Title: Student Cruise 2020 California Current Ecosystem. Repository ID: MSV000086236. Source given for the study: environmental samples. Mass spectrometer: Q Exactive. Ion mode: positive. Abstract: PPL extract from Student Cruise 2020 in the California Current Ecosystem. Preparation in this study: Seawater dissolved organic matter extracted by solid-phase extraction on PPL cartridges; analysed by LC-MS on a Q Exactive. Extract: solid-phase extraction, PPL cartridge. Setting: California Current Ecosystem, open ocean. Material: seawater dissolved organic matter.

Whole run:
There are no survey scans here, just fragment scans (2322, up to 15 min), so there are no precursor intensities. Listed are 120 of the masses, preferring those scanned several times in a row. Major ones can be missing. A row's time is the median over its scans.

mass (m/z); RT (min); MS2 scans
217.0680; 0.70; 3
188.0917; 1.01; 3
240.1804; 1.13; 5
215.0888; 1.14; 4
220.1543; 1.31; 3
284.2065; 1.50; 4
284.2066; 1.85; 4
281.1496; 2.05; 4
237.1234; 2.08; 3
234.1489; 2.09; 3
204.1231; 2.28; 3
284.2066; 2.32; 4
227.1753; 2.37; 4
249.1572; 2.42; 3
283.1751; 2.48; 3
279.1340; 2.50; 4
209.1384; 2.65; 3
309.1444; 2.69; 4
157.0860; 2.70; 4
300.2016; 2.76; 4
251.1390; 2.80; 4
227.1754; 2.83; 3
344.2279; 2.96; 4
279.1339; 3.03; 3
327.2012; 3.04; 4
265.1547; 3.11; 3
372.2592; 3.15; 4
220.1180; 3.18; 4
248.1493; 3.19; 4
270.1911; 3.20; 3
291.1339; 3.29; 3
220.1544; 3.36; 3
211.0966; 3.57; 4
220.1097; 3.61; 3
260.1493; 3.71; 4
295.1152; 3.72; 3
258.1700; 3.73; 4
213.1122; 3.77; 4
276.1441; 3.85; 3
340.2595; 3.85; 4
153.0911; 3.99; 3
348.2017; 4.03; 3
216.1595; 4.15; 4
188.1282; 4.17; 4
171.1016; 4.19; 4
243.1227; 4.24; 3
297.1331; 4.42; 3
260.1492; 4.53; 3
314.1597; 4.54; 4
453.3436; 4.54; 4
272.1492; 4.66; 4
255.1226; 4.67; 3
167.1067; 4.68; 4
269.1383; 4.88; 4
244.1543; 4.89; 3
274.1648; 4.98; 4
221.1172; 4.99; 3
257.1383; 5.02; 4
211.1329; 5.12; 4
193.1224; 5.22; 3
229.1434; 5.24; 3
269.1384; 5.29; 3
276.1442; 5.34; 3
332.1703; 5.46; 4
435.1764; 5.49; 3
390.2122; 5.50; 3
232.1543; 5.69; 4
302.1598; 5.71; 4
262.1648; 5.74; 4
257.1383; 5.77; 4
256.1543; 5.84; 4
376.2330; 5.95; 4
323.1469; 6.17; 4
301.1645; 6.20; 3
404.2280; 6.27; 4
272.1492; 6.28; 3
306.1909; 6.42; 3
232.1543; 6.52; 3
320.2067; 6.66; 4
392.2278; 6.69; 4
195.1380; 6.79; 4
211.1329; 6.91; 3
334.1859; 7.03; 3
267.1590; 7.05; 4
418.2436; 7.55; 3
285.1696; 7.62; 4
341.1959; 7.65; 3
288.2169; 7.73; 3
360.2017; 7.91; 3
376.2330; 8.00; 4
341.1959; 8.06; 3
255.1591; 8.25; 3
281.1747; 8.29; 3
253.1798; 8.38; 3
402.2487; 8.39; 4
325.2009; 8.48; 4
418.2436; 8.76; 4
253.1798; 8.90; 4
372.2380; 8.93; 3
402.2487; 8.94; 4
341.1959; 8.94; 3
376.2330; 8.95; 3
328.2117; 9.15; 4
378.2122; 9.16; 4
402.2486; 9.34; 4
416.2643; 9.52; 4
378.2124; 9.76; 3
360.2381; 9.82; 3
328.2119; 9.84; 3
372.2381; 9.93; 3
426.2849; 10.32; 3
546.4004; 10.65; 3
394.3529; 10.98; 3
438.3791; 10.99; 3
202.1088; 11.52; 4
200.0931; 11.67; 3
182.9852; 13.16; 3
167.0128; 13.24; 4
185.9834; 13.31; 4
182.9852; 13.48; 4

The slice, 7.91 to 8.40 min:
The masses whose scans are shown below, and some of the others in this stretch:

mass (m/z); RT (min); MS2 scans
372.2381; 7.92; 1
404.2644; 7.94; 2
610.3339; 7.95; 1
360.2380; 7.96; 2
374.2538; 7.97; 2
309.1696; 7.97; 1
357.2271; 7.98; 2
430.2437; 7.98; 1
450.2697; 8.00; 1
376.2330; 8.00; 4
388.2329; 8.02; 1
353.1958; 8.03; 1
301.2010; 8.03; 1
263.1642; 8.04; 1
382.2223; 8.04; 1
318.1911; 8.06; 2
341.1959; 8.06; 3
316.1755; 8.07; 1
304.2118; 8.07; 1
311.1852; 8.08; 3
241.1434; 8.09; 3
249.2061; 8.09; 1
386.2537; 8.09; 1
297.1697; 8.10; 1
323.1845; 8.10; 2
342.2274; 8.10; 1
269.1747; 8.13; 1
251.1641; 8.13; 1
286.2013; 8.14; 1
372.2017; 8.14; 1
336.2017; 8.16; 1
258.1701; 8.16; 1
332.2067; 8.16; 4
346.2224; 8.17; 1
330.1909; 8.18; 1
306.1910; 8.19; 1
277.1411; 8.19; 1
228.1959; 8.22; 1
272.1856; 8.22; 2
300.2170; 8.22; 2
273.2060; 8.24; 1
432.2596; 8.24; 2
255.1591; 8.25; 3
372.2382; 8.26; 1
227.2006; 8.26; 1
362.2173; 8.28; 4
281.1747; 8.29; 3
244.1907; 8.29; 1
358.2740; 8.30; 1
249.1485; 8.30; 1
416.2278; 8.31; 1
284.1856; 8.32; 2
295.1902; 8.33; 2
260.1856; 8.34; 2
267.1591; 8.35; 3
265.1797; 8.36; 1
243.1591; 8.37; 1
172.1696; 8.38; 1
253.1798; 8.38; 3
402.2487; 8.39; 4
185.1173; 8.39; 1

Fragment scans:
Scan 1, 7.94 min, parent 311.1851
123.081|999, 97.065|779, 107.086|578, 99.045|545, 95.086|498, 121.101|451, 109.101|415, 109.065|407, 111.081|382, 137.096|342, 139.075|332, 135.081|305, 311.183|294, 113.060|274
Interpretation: Ion formula C17H27O5+; adduct and structure open. Confidence 0.93.
Peaks:
- 311.183 C17H27O5+ precursor
- 139.075 C8H11O2+
- 135.081 C9H11O+
- 113.060 C6H9O2+
- 111.081 C7H11O+
- 109.101 C8H13+
- 109.065 C7H9O+
- 107.086 C8H11+
- 99.045 C5H7O2+
- 97.065 C6H9O+
- 95.086 C7H11+

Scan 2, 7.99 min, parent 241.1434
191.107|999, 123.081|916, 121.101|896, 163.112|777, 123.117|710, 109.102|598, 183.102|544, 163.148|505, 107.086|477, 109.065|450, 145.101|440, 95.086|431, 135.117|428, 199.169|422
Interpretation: Ion formula C13H21O4+; adduct and structure open. Confidence 1.00.
Peaks:
- 191.107 C12H15O2+
- 183.102 C10H15O3+ (C3H6O lost)
- 163.148 C12H19+ (CH2O4 lost)
- 163.112 C11H15O+ (C2H6O3 lost)
- 145.101 C11H13+
- 135.117 C10H15+
- 123.117 C9H15+
- 109.102 C8H13+
- 109.065 C7H9O+
- 107.086 C8H11+
- 95.086 C7H11+

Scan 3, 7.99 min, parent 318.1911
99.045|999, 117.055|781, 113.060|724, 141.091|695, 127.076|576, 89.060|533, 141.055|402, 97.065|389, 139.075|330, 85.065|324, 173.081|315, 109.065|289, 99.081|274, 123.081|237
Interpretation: Tentative composition C15H28NO6+. Confidence 0.85.
Peaks:
- 173.081 C8H13O4+
- 141.091 C8H13O2+
- 141.055 C7H9O3+
- 139.075 C8H11O2+
- 127.076 C7H11O2+
- 117.055 C5H9O3+
- 113.060 C6H9O2+
- 109.065 C7H9O+
- 99.081 C6H11O+
- 99.045 C5H7O2+
- 97.065 C6H9O+
- 89.060 C4H9O2+
- 85.065 C5H9O+

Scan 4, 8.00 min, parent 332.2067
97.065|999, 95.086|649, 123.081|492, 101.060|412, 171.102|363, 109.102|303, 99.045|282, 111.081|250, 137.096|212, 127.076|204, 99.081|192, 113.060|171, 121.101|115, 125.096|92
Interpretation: C16H30NO6+; most likely C16H26O6 as [M+NH4]+. No structure assigned. Confidence 0.90.
Peaks:
- 171.102 C9H15O3+
- 127.076 C7H11O2+
- 125.096 C8H13O+
- 113.060 C6H9O2+
- 111.081 C7H11O+
- 109.102 C8H13+
- 101.060 C5H9O2+
- 99.081 C6H11O+
- 99.045 C5H7O2+
- 97.065 C6H9O+
- 95.086 C7H11+

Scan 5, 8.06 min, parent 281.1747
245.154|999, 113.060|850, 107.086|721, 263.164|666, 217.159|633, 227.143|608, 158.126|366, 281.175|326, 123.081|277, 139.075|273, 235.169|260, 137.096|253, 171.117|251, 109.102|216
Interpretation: C16H25O4+; most likely C16H24O4 as [M+H]+. No structure assigned. Confidence 0.76.
Possible structures for C16H24O4 [M+H]+ (probability):
- CC1CCCC=CC2CC(O)CC2C(O)C=CC(=O)O1: 13%
- something else: 87%
Peaks:
- 281.175 C16H25O4+ precursor
- 263.164 C16H23O3+ (H2O lost)
- 245.154 C16H21O2+ (2 H2O lost)
- 235.169 C15H23O2+ (CH2O2 lost)
- 227.143 C16H19O+ (3 H2O lost)
- 217.159 C15H21O+ (CH2O2 + H2O lost)
- 171.117 C13H15+
- 139.075 C8H11O2+
- 113.060 C6H9O2+
- 109.102 C8H13+
- 107.086 C8H11+

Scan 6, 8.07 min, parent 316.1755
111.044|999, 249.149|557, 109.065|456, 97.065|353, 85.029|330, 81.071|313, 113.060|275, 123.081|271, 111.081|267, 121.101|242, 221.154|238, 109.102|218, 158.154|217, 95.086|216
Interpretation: Ion formula C15H26NO6+; adduct and structure open. Confidence 0.99.
Peaks:
- 221.154 C14H21O2+ (CH5NO4 lost)
- 158.154 C9H20NO+
- 113.060 C6H9O2+
- 111.081 C7H11O+
- 111.044 C6H7O2+
- 109.102 C8H13+
- 109.065 C7H9O+
- 97.065 C6H9O+
- 95.086 C7H11+
- 85.029 C4H5O2+
- 81.071 C6H9+

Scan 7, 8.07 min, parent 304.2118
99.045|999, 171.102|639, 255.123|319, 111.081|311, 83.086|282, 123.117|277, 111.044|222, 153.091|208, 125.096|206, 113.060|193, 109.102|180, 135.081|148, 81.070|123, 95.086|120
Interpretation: C15H30NO5+; most likely C15H26O5 as [M+NH4]+. No structure assigned. Confidence 0.96.
Peaks:
- 171.102 C9H15O3+
- 153.091 C9H13O2+
- 135.081 C9H11O+
- 125.096 C8H13O+
- 123.117 C9H15+
- 113.060 C6H9O2+
- 111.081 C7H11O+
- 111.044 C6H7O2+
- 109.102 C8H13+
- 99.045 C5H7O2+
- 95.086 C7H11+
- 83.086 C6H11+
- 81.070 C6H9+

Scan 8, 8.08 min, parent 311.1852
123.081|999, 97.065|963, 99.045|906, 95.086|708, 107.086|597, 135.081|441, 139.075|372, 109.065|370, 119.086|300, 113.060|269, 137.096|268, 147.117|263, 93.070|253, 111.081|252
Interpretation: Ion formula C17H27O5+; adduct and structure open. Confidence 0.93.
Peaks:
- 147.117 C11H15+
- 139.075 C8H11O2+
- 135.081 C9H11O+
- 119.086 C9H11+
- 113.060 C6H9O2+
- 111.081 C7H11O+
- 109.065 C7H9O+
- 107.086 C8H11+
- 99.045 C5H7O2+
- 97.065 C6H9O+
- 95.086 C7H11+
- 93.070 C7H9+

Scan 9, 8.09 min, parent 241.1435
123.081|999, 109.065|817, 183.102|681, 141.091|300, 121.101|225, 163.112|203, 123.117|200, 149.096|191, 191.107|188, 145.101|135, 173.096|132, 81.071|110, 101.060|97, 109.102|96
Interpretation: Ion formula C13H21O4+; adduct and structure open. Confidence 1.00.
Peaks:
- 191.107 C12H15O2+
- 183.102 C10H15O3+ (C3H6O lost)
- 173.096 C12H13O+
- 163.112 C11H15O+ (C2H6O3 lost)
- 149.096 C10H13O+ (C3H8O3 lost)
- 145.101 C11H13+
- 141.091 C8H13O2+
- 123.117 C9H15+
- 109.102 C8H13+
- 109.065 C7H9O+
- 101.060 C5H9O2+
- 81.071 C6H9+

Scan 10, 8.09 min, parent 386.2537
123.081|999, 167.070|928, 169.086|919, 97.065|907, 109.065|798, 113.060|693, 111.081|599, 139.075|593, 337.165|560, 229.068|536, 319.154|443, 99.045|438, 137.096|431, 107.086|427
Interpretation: Tentative composition C20H36NO6+. Confidence 0.86.
Peaks:
- 169.086 C9H13O3+
- 167.070 C9H11O3+
- 139.075 C8H11O2+
- 113.060 C6H9O2+
- 111.081 C7H11O+
- 109.065 C7H9O+
- 107.086 C8H11+
- 99.045 C5H7O2+
- 97.065 C6H9O+

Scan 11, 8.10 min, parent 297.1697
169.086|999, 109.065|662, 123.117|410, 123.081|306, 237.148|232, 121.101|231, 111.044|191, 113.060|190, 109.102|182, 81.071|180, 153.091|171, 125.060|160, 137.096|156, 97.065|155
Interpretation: Ion formula C16H25O5+; adduct and structure open. Confidence 0.97.
Peaks:
- 169.086 C9H13O3+
- 153.091 C9H13O2+
- 125.060 C7H9O2+
- 123.117 C9H15+
- 113.060 C6H9O2+
- 111.044 C6H7O2+
- 109.102 C8H13+
- 109.065 C7H9O+
- 97.065 C6H9O+
- 81.071 C6H9+

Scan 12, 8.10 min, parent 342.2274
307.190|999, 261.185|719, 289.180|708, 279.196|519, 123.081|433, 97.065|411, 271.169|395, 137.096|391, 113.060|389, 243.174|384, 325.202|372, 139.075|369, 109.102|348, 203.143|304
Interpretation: Tentative composition C18H32NO5+. Confidence 0.81.
Peaks:
- 325.202 C18H29O5+ (NH3 lost)
- 279.196 C17H27O3+ (CH5NO2 lost)
- 271.169 C18H23O2+
- 261.185 C17H25O2+
- 243.174 C17H23O+
- 139.075 C8H11O2+
- 113.060 C6H9O2+
- 109.102 C8H13+
- 97.065 C6H9O+

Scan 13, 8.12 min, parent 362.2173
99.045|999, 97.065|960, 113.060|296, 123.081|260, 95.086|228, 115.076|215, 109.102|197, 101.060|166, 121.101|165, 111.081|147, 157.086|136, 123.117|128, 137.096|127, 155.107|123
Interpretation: Ion formula C17H32NO7+; adduct and structure open. Confidence 0.98.
Peaks:
- 157.086 C8H13O3+
- 155.107 C9H15O2+
- 123.117 C9H15+
- 115.076 C6H11O2+
- 113.060 C6H9O2+
- 111.081 C7H11O+
- 109.102 C8H13+
- 101.060 C5H9O2+
- 99.045 C5H7O2+
- 97.065 C6H9O+
- 95.086 C7H11+

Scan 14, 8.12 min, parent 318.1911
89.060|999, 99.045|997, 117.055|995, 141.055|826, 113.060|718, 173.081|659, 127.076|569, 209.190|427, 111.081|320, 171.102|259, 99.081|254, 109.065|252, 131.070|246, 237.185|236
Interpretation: C15H28NO6+; most likely C15H24O6 as [M+NH4]+. No structure assigned. Confidence 0.99.
Peaks:
- 209.190 C14H25O+
- 173.081 C8H13O4+
- 171.102 C9H15O3+
- 141.055 C7H9O3+
- 131.070 C6H11O3+
- 127.076 C7H11O2+
- 117.055 C5H9O3+
- 113.060 C6H9O2+
- 111.081 C7H11O+
- 109.065 C7H9O+
- 99.081 C6H11O+
- 99.045 C5H7O2+
- 89.060 C4H9O2+

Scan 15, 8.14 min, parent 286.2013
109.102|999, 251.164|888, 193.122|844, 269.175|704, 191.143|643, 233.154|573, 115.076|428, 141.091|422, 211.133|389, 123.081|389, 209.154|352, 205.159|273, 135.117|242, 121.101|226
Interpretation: C15H28NO4+; most likely C15H24O4 as [M+NH4]+. No structure assigned. Confidence 0.99.
Peaks:
- 269.175 C15H25O4+ (NH3 lost)
- 251.164 C15H23O3+ (H2O + NH3 lost)
- 233.154 C15H21O2+ (2 H2O + NH3 lost)
- 211.133 C12H19O3+ (C3H9NO lost)
- 209.154 C13H21O2+ (C2H7NO2 lost)
- 205.159 C14H21O+
- 193.122 C12H17O2+
- 191.143 C13H19O+
- 141.091 C8H13O2+
- 135.117 C10H15+
- 115.076 C6H11O2+
- 109.102 C8H13+

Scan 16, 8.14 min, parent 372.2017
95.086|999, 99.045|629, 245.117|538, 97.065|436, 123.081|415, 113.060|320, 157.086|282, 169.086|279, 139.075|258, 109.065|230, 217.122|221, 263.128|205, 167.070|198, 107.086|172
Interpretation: Tentative composition C18H30NO7+. Confidence 0.80.
Peaks:
- 245.117 C15H17O3+
- 169.086 C9H13O3+
- 167.070 C9H11O3+
- 157.086 C8H13O3+
- 139.075 C8H11O2+
- 113.060 C6H9O2+
- 109.065 C7H9O+
- 107.086 C8H11+
- 99.045 C5H7O2+
- 97.065 C6H9O+
- 95.086 C7H11+

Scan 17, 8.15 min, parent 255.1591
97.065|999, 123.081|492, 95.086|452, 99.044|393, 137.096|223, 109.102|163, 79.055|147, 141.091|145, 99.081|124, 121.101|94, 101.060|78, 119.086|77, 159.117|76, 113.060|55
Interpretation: Ion formula C14H23O4+; adduct and structure open. Confidence 0.99.
Peaks:
- 159.117 C12H15+
- 141.091 C8H13O2+
- 119.086 C9H11+
- 113.060 C6H9O2+
- 109.102 C8H13+
- 101.060 C5H9O2+
- 99.081 C6H11O+
- 99.044 C5H7O2+
- 97.065 C6H9O+
- 95.086 C7H11+
- 79.055 C6H7+

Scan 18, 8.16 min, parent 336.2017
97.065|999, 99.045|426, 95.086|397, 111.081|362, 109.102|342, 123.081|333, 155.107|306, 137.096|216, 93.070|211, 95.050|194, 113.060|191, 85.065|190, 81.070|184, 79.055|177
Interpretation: Ion formula C15H30NO7+; adduct and structure open. Confidence 0.97.
Peaks:
- 155.107 C9H15O2+
- 113.060 C6H9O2+
- 111.081 C7H11O+
- 109.102 C8H13+
- 99.045 C5H7O2+
- 97.065 C6H9O+
- 95.086 C7H11+
- 95.050 C6H7O+
- 93.070 C7H9+
- 85.065 C5H9O+
- 81.070 C6H9+
- 79.055 C6H7+

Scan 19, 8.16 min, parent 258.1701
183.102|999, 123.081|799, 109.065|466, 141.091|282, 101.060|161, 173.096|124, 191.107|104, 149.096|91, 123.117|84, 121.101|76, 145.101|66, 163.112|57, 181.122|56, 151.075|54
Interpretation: C13H24NO4+; most likely C13H20O4 as [M+NH4]+. No structure assigned. Confidence 0.98.
Peaks:
- 191.107 C12H15O2+
- 183.102 C10H15O3+ (C3H9NO lost)
- 181.122 C11H17O2+ (C2H7NO2 lost)
- 173.096 C12H13O+
- 163.112 C11H15O+
- 149.096 C10H13O+
- 145.101 C11H13+
- 141.091 C8H13O2+
- 123.117 C9H15+
- 109.065 C7H9O+
- 101.060 C5H9O2+

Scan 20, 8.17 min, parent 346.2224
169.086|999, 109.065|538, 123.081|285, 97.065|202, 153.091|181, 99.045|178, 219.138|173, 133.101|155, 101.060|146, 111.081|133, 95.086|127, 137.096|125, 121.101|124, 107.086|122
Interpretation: Tentative composition C17H32NO6+. Confidence 0.90.
Peaks:
- 219.138 C14H19O2+
- 169.086 C9H13O3+
- 153.091 C9H13O2+
- 133.101 C10H13+
- 111.081 C7H11O+
- 109.065 C7H9O+
- 107.086 C8H11+
- 101.060 C5H9O2+
- 99.045 C5H7O2+
- 97.065 C6H9O+
- 95.086 C7H11+

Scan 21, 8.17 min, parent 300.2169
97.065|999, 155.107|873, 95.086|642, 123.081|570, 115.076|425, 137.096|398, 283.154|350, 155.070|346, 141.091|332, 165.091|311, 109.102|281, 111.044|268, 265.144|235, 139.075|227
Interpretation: C16H30NO4+; most likely C16H26O4 as [M+NH4]+. No structure assigned. Confidence 0.89.
Peaks:
- 165.091 C10H13O2+
- 155.107 C9H15O2+
- 155.070 C8H11O3+
- 141.091 C8H13O2+
- 139.075 C8H11O2+
- 115.076 C6H11O2+
- 111.044 C6H7O2+
- 109.102 C8H13+
- 97.065 C6H9O+
- 95.086 C7H11+

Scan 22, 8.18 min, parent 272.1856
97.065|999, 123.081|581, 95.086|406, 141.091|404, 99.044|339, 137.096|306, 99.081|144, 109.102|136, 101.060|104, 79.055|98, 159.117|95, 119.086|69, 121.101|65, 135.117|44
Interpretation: Ion formula C14H26NO4+; adduct and structure open. Confidence 1.00.
Peaks:
- 159.117 C12H15+
- 141.091 C8H13O2+
- 135.117 C10H15+
- 119.086 C9H11+
- 109.102 C8H13+
- 101.060 C5H9O2+
- 99.081 C6H11O+
- 99.044 C5H7O2+
- 97.065 C6H9O+
- 95.086 C7H11+
- 79.055 C6H7+

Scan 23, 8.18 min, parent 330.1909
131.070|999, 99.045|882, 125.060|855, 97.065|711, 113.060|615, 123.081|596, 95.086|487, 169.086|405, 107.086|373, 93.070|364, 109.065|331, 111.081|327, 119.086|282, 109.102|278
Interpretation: C16H28NO6+; most likely C16H24O6 as [M+NH4]+. No structure assigned. Confidence 0.82.
Peaks:
- 169.086 C9H13O3+
- 131.070 C6H11O3+
- 125.060 C7H9O2+
- 119.086 C9H11+
- 113.060 C6H9O2+
- 111.081 C7H11O+
- 109.102 C8H13+
- 109.065 C7H9O+
- 107.086 C8H11+
- 99.045 C5H7O2+
- 97.065 C6H9O+
- 95.086 C7H11+
- 93.070 C7H9+

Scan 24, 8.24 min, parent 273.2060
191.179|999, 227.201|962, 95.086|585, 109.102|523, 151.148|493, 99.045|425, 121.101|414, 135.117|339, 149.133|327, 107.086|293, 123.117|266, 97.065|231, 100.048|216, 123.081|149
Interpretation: C15H29O4+; most likely C15H28O4 as [M+H]+. No structure assigned. Confidence 0.96.
Peaks:
- 227.201 C14H27O2+ (CH2O2 lost)
- 191.179 C14H23+
- 151.148 C11H19+
- 149.133 C11H17+
- 135.117 C10H15+
- 123.117 C9H15+
- 109.102 C8H13+
- 107.086 C8H11+
- 99.045 C5H7O2+
- 97.065 C6H9O+
- 95.086 C7H11+

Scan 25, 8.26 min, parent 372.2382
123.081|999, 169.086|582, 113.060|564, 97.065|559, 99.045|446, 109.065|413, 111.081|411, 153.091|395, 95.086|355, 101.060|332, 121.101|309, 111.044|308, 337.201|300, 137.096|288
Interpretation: C19H34NO6+; most likely C19H30O6 as [M+NH4]+. No structure assigned. Confidence 0.97.
Peaks:
- 169.086 C9H13O3+
- 153.091 C9H13O2+
- 113.060 C6H9O2+
- 111.081 C7H11O+
- 111.044 C6H7O2+
- 109.065 C7H9O+
- 101.060 C5H9O2+
- 99.045 C5H7O2+
- 97.065 C6H9O+
- 95.086 C7H11+

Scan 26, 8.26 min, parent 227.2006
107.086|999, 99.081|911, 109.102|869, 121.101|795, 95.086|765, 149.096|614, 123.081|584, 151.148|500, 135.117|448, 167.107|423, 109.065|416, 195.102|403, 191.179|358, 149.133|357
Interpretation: Ion formula C14H27O2+; adduct and structure open. Confidence 1.00.
Peaks:
- 191.179 C14H23+ (2 H2O lost)
- 151.148 C11H19+ (C3H8O2 lost)
- 149.133 C11H17+
- 109.102 C8H13+
- 109.065 C7H9O+
- 107.086 C8H11+
- 99.081 C6H11O+
- 95.086 C7H11+

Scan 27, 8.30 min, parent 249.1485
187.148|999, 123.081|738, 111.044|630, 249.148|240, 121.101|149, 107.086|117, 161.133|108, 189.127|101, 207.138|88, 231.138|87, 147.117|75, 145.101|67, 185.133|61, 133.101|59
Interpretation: Ion formula C15H21O3+; adduct and structure open. Confidence 1.00.
Peaks:
- 249.148 C15H21O3+ precursor
- 231.138 C15H19O2+ (H2O lost)
- 207.138 C13H19O2+ (C2H2O lost)
- 189.127 C13H17O+ (C2H4O2 lost)
- 187.148 C14H19+ (CH2O3 lost)
- 185.133 C14H17+ (CH2O2 + H2O lost)
- 161.133 C12H17+ (C3H4O3 lost)
- 147.117 C11H15+
- 145.101 C11H13+
- 133.101 C10H13+
- 111.044 C6H7O2+
- 107.086 C8H11+

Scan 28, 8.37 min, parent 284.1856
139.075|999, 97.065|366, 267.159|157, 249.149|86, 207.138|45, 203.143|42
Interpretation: C15H26NO4+; most likely C15H22O4 as [M+NH4]+. No structure assigned. Confidence 0.99.
Peaks:
- 267.159 C15H23O4+ (NH3 lost)
- 249.149 C15H21O3+ (H2O + NH3 lost)
- 207.138 C13H19O2+ (C2H7NO2 lost)
- 203.143 C14H19O+
- 139.075 C8H11O2+
- 97.065 C6H9O+

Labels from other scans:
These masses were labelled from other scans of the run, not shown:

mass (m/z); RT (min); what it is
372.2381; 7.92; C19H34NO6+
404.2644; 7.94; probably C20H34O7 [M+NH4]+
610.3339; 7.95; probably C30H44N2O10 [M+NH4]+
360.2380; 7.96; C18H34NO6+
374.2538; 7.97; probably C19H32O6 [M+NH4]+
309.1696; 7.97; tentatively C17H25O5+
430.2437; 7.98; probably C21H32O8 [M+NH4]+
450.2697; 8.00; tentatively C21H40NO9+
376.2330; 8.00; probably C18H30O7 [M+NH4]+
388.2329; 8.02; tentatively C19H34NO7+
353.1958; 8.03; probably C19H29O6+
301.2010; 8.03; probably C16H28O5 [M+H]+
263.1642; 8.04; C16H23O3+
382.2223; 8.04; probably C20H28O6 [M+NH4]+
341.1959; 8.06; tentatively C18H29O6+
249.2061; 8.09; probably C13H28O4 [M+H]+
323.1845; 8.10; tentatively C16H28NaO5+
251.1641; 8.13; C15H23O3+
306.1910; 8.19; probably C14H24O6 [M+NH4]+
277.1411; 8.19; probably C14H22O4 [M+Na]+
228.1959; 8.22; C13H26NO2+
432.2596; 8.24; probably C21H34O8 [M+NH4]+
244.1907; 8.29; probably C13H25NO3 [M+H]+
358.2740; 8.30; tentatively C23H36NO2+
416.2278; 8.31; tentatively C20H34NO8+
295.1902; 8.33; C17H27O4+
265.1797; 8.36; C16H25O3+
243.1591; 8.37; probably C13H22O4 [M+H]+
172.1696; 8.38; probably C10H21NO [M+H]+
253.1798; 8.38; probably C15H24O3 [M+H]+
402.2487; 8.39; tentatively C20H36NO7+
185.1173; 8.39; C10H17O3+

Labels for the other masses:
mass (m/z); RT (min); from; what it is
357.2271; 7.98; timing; probably [M+H]+ of the molecule that gives 374.2538 (C19H32O6)
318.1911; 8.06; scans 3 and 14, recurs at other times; probably C15H24O6 [M+NH4]+ (perhaps background, or a peak's tail)
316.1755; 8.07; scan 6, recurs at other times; C15H26NO6+ (perhaps background, or a peak's tail)
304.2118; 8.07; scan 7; probably C15H26O5 [M+NH4]+
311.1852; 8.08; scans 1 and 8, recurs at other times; C17H27O5+ (perhaps background, or a peak's tail)
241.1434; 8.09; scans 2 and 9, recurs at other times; C13H21O4+ (perhaps background, or a peak's tail)
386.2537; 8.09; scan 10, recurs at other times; tentatively C20H36NO6+ (perhaps background, or a peak's tail)
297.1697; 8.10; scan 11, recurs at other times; C16H25O5+ (perhaps background, or a peak's tail)
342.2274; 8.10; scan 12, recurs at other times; tentatively C18H32NO5+ (perhaps background, or a peak's tail)
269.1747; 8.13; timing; probably [M+H-H2O]+ of the molecule that gives 304.2118 (C15H26O5)
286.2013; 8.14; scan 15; probably C15H24O4 [M+NH4]+
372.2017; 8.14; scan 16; tentatively C18H30NO7+
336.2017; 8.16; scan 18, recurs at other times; C15H30NO7+ (perhaps background, or a peak's tail)
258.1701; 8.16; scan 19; probably C13H20O4 [M+NH4]+
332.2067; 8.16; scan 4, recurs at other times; probably C16H26O6 [M+NH4]+ (perhaps background, or a peak's tail)
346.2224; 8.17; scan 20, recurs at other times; tentatively C17H32NO6+ (perhaps background, or a peak's tail)
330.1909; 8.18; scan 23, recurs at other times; probably C16H24O6 [M+NH4]+ (perhaps background, or a peak's tail)
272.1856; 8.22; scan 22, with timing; probably [M+NH4]+ of the molecule that gives 277.1411 (C14H22O4)
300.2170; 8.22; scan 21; probably C16H26O4 [M+NH4]+
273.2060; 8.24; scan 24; probably C15H28O4 [M+H]+
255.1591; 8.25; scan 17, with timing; probably [M+H]+ of the molecule that gives 277.1411 (C14H22O4)
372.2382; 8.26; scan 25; probably C19H30O6 [M+NH4]+
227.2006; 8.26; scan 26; C14H27O2+
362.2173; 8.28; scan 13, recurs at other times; C17H32NO7+ (perhaps background, or a peak's tail)
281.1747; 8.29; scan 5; probably C16H24O4 [M+H]+
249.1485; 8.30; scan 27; C15H21O3+
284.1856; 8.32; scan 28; probably C15H22O4 [M+NH4]+
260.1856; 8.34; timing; probably [M+NH4]+ of the molecule that gives 243.1591 (C13H22O4)
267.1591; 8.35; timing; probably [M+H]+ of the molecule that gives 284.1856 (C15H22O4)

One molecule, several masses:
- At 7.97 min, 2 masses probably come from one molecule, C19H32O6: 374.2538 [M+NH4]+ and 357.2271 [M+H]+.
- At 8.07 min, 2 masses probably come from one molecule, C15H26O5: 304.2118 [M+NH4]+ and 269.1747 [M+H-H2O]+.
- At 8.19 min, 3 masses probably come from one molecule, C14H22O4: 277.1411 [M+Na]+, 255.1591 [M+H]+ and 272.1856 [M+NH4]+.
- At 8.32 min, 2 masses probably come from one molecule, C15H22O4: 284.1856 [M+NH4]+ and 267.1591 [M+H]+.
- At 8.37 min, 2 masses probably come from one molecule, C13H22O4: 243.1591 [M+H]+ and 260.1856 [M+NH4]+.